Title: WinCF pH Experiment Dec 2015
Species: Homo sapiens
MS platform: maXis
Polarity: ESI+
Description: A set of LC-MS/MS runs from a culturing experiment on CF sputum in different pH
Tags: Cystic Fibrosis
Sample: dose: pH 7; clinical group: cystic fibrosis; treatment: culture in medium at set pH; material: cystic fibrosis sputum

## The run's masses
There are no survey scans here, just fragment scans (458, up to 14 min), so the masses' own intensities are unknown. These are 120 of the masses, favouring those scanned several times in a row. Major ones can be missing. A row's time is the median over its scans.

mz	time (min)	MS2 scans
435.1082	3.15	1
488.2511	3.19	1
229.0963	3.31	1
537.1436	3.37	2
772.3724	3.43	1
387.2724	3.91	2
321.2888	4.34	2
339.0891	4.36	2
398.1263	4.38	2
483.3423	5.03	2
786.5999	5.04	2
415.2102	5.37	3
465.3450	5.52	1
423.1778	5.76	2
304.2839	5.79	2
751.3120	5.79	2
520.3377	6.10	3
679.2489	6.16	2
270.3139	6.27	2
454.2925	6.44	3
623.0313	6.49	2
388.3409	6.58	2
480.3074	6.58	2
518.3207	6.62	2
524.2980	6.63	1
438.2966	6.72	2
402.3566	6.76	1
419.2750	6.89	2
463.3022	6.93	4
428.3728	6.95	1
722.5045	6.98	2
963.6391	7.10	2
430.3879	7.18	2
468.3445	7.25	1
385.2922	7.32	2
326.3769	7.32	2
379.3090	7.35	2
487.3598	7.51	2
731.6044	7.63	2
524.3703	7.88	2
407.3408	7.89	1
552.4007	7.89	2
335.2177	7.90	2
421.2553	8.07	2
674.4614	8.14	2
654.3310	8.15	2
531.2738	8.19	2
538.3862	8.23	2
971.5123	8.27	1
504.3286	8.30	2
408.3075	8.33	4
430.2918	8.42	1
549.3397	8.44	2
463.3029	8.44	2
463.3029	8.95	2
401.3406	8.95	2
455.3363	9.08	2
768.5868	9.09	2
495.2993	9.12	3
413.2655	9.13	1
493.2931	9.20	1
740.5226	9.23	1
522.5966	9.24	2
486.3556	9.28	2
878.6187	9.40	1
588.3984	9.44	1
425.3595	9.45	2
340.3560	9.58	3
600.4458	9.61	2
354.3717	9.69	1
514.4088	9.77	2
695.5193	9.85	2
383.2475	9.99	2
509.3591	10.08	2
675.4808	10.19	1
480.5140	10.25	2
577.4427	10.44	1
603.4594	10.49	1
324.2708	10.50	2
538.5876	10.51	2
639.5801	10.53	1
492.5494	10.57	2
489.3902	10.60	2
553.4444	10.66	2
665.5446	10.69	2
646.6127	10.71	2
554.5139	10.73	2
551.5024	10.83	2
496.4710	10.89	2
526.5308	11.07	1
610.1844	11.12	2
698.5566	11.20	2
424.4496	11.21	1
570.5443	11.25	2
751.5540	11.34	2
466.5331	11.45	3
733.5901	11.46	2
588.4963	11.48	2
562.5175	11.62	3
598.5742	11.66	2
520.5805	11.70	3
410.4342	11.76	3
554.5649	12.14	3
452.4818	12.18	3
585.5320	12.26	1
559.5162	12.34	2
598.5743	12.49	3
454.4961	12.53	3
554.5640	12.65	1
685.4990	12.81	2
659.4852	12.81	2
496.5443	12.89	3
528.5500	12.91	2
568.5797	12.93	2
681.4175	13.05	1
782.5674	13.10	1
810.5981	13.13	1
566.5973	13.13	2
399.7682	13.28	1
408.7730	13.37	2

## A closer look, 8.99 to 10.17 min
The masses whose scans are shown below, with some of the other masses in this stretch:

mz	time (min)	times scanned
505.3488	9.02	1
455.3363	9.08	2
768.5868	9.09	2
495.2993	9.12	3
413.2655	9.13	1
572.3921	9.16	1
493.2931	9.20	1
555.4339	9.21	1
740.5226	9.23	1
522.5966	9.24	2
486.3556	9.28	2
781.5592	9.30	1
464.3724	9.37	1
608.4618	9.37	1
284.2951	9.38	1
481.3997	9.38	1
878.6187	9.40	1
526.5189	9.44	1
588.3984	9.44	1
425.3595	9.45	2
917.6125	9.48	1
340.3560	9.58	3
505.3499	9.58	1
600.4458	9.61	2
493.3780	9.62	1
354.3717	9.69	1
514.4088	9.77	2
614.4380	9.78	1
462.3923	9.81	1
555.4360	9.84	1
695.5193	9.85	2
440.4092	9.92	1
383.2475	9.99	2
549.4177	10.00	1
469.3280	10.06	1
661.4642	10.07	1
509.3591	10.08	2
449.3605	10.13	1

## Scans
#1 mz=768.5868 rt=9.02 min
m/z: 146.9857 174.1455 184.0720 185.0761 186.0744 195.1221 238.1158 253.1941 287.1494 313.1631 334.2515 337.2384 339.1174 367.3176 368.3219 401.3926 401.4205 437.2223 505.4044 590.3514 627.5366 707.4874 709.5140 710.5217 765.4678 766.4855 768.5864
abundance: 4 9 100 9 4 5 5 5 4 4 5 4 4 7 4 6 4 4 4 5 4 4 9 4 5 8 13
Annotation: Best ion formula, uncertain: C44H83NO7P+. Likely class: Glycerophospholipids.
Peak formulas, by exact mass: 184.0720 = C5H15NO4P+; 253.1941 = C19H25+; 367.3176 = C23H43O3+; 627.5366 = C41H71O4+; 709.5140 = C41H74O7P+ loss of C3H9N; 768.5864 = C44H83NO7P+ precursor

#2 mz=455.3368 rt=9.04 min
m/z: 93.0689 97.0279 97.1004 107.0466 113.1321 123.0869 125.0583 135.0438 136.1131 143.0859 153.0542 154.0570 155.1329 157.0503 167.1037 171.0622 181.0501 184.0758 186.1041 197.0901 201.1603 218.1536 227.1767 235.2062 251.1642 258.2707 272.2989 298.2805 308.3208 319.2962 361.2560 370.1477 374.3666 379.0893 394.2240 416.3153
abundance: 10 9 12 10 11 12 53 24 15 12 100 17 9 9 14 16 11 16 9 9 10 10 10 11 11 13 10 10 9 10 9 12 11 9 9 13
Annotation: Best ion formula, uncertain: C27H43N4O2+. This scan alone may not settle the call.
Peak formulas, by exact mass: 93.0689 = C7H9+; 97.0279 = C5H5O2+; 97.1004 = C7H13+; 113.1321 = C8H17+; 125.0583 = C7H9O2+; 135.0438 = C8H7O2+; 143.0859 = C11H11+; 157.0503 = C8H5N4+; 167.1037 = C8H13N3O+•; 184.0758 = C12H10NO+; 201.1603 = C10H21N2O2+; 218.1536 = C14H20NO+; 235.2062 = C16H27O+; 251.1642 = C18H21N+•; 361.2560 = C20H33N4O2+ loss of C7H10; 416.3153 = C24H40N4O2+•

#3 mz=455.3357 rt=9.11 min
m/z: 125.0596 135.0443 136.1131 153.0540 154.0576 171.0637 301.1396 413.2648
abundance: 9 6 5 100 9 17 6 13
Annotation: Best ion formula, uncertain: C27H43N4O2+.

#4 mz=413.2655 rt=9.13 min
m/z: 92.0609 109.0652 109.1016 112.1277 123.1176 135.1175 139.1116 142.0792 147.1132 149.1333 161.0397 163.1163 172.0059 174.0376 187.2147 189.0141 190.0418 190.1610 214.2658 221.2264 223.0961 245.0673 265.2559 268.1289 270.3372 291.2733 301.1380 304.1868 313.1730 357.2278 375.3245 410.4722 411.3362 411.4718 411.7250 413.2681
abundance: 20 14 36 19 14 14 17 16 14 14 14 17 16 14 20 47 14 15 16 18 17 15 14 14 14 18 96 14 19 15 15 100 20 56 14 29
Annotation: Composition C24H38NaO4+; not identified further. This scan alone may not settle the call. Some main peaks are unassigned, so the spectrum may be mixed.

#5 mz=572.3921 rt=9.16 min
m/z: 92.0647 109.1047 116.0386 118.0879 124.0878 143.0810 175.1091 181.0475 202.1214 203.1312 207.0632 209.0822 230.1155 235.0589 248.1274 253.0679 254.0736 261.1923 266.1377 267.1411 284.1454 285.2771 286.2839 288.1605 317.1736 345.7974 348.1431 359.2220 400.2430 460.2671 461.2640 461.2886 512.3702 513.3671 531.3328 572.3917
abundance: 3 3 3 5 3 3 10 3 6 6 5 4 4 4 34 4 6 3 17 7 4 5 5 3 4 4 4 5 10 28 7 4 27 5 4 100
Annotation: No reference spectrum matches. Formula: undetermined. Precursor loses C2H4O2 to 512.3702.

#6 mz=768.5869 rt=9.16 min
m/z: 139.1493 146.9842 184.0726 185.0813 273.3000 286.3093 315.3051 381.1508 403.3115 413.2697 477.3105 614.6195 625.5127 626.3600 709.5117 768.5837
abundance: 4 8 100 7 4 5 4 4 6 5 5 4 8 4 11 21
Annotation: Best ion formula, uncertain: C44H83NO7P+. Likely class: Glycerophospholipids.
Peak formulas, by exact mass: 146.9842 = C4H4O4P+; 184.0726 = C5H15NO4P+; 185.0813 = C9H13O4+; 286.3093 = C18H40NO+; 315.3051 = C23H39+; 614.6195 = C42H80NO+; 709.5117 = C41H74O7P+ loss of C3H9N; 768.5837 = C44H83NO7P+ precursor

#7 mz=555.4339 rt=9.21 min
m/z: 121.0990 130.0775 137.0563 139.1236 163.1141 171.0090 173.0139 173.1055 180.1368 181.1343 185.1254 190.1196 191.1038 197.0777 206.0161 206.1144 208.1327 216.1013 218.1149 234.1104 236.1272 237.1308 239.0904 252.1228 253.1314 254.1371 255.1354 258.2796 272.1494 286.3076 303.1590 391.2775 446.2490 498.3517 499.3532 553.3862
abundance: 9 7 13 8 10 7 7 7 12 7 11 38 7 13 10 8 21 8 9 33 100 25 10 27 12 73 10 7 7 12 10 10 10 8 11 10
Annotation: Best ion formula, uncertain: C31H59N2O6+. This ion alone may not settle the call.
Peak formulas, by exact mass: 137.0563 = C3H9N2O4+; 173.1055 = C11H13N2+; 180.1368 = C11H18NO+; 208.1327 = C12H18NO2+; 216.1013 = C13H14NO2+; 234.1104 = C13H16NO3+; 236.1272 = C13H18NO3+; 239.0904 = C12H15O5+; 252.1228 = C13H18NO4+; 253.1314 = C16H17N2O+; 254.1371 = C13H20NO4+; 255.1354 = C17H19O2+; 258.2796 = C16H36NO+; 272.1494 = C13H22NO5+; 286.3076 = C18H40NO+; 303.1590 = C18H23O4+; 391.2775 = C19H39N2O6+

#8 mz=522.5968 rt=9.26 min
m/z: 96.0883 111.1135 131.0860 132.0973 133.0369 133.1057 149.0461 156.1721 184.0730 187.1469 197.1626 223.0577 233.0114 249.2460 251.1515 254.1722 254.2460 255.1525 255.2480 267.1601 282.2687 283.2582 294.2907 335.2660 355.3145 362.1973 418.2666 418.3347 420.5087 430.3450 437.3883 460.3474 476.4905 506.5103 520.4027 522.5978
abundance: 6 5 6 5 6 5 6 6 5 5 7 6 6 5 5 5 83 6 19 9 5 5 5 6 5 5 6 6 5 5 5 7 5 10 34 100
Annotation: Best ion formula, uncertain: C36H76N+. This scan alone may not settle the call. Some main peaks are unassigned, so the spectrum may be mixed.

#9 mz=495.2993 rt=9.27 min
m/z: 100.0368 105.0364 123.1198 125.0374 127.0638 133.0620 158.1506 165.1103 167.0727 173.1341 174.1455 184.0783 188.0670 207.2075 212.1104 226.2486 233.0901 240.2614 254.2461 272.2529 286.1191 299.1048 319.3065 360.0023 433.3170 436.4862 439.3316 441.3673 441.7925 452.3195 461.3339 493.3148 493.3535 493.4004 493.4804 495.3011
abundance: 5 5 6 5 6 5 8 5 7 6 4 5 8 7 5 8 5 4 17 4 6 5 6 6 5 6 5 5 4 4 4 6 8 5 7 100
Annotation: Best ion formula, uncertain: C29H45NaO3P+. This ion alone may not settle the call.

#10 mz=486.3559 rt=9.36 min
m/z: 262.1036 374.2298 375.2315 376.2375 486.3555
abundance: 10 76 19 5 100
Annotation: C28H49NNaO4+; most likely C28H49NO4 as [M+Na]+. No structure assigned. Likely class: Fatty Acyls. This ion alone may not settle the call.
Peak formulas, by exact mass: 262.1036 = C12H17NNaO4+; 374.2298 = C20H33NNaO4+; 486.3555 = C28H49NNaO4+ precursor

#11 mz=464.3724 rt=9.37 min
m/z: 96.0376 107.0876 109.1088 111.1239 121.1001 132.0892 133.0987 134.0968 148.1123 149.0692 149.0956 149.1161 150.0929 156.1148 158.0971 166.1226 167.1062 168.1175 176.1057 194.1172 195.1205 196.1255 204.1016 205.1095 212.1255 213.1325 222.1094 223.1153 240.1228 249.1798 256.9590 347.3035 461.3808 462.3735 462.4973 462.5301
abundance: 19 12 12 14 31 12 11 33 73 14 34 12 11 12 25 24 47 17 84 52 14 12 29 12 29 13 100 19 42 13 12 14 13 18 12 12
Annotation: Composition C28H50NO4+; not identified further. Likely class: Fatty Acyls.
Peak formulas, by exact mass: 121.1001 = C9H13+; 134.0968 = C9H12N+; 148.1123 = C10H14N+; 149.0956 = C10H13O+; 166.1226 = C10H16NO+; 167.1062 = C10H15O2+; 176.1057 = C11H14NO+; 194.1172 = C11H16NO2+; 204.1016 = C12H14NO2+; 205.1095 = C12H15NO2+•; 240.1228 = C12H18NO4+

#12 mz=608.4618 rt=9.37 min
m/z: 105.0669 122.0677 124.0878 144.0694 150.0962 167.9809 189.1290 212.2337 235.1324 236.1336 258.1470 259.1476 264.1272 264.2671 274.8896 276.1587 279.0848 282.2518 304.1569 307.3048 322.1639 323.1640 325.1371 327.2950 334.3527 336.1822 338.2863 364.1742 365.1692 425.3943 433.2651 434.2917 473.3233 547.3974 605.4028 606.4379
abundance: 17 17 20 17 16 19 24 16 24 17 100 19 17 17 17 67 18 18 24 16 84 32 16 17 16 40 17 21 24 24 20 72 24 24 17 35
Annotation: Best ion formula, uncertain: C32H67NO7P+.

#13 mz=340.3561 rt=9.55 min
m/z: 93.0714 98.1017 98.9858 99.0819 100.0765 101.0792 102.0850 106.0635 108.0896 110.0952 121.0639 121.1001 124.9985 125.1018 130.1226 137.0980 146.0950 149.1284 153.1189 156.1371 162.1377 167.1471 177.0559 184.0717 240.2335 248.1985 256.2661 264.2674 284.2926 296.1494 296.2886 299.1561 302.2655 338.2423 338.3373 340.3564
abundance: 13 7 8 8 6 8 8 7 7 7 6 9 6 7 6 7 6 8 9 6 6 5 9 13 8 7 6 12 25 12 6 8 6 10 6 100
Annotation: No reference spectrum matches. Formula: undetermined. By mass alone: 130.1226 C7H16NO+, 121.1001 C9H13+, 100.0765 C5H10NO+.

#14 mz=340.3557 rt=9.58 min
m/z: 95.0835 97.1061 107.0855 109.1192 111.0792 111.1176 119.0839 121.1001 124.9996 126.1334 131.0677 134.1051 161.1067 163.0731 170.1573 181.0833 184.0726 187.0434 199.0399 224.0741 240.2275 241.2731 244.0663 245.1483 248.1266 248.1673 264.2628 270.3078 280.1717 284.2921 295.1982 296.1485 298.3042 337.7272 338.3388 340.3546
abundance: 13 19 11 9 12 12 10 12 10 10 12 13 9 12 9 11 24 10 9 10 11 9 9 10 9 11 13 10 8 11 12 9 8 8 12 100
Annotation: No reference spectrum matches. Formula: undetermined. By mass alone: 121.1001 C9H13+, 111.1176 C8H15+, 107.0855 C8H11+.

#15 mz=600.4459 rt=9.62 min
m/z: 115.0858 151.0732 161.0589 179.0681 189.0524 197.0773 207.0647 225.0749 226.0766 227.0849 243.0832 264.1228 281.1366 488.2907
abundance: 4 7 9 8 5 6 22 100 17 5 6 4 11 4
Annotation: C33H62NO8+; most likely C33H58O8 as [M+NH4]+. No structure assigned. Likely class: Carboxylic acids and derivatives.
Peak formulas, by exact mass: 161.0589 = C10H9O2+; 207.0647 = C11H11O4+; 225.0749 = C11H13O5+; 227.0849 = C18H11+; 264.1228 = C14H18NO4+; 281.1366 = C15H21O5+

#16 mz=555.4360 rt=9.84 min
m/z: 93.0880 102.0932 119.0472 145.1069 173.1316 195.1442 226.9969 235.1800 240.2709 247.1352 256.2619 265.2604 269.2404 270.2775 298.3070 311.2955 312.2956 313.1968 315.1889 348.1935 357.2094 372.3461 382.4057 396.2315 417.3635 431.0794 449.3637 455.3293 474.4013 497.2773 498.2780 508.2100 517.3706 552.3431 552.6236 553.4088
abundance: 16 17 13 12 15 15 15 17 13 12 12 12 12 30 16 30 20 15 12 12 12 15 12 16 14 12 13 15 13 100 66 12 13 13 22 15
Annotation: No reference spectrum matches. Formula: undetermined. By mass alone: 173.1316 C13H17+, 145.1069 C5H13N4O+.

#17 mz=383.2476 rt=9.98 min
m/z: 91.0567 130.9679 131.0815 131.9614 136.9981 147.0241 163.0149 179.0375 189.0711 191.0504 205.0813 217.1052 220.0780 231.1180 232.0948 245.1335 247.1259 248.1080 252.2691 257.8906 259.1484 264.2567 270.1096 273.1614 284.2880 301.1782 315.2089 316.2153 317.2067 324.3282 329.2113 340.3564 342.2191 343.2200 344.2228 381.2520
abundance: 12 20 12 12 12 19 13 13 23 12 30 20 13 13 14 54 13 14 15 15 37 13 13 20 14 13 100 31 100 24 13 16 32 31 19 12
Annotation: Best ion formula, uncertain: C27H31N2+. This scan alone may not settle the call. Some main peaks are unassigned, so the spectrum may be mixed.

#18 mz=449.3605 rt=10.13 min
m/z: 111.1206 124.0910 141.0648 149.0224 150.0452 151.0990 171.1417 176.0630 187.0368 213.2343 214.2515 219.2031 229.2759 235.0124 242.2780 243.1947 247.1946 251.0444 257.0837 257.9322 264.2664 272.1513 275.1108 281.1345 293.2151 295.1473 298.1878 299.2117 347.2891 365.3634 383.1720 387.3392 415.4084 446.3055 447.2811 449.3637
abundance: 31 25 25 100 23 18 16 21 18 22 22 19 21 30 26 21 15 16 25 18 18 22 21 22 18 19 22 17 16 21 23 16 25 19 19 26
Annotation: Best ion formula, uncertain: C28H49O4+. Some main peaks are unassigned, so the spectrum may be mixed.

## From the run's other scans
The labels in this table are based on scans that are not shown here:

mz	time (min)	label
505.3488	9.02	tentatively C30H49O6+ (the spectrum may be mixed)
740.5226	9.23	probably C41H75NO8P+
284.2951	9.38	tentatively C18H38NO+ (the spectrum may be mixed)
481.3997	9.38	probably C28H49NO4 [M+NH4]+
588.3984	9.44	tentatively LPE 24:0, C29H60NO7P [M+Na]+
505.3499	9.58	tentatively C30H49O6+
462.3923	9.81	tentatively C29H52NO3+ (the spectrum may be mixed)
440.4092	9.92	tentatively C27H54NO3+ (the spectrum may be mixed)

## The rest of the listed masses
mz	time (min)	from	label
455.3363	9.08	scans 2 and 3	tentatively C27H43N4O2+
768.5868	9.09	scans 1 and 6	tentatively C44H83NO7P+
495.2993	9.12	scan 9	tentatively C29H45NaO3P+
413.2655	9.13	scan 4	probably C24H38NaO4+ (the spectrum may be mixed)
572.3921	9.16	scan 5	unknown
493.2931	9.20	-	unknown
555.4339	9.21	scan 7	tentatively C31H59N2O6+
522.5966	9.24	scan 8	tentatively C36H76N+ (the spectrum may be mixed)
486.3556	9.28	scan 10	probably C28H49NO4 [M+Na]+
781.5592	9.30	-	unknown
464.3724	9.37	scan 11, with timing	probably [M+H]+ of the molecule that gives 481.3997 (C28H49NO4)
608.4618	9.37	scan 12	tentatively C32H67NO7P+
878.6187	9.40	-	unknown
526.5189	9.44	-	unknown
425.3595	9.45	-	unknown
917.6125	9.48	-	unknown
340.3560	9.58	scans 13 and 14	unknown
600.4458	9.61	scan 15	probably C33H58O8 [M+NH4]+
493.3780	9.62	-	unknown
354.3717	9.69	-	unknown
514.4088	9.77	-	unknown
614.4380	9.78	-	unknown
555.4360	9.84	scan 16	unknown
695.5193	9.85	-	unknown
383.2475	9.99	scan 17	tentatively C27H31N2+ (the spectrum may be mixed)
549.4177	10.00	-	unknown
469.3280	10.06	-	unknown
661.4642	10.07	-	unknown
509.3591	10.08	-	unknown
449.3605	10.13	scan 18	tentatively C28H49O4+ (the spectrum may be mixed)

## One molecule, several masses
- At 9.38 min, 2 masses probably come from one molecule, C28H49NO4: 481.3997 [M+NH4]+ and 464.3724 [M+H]+.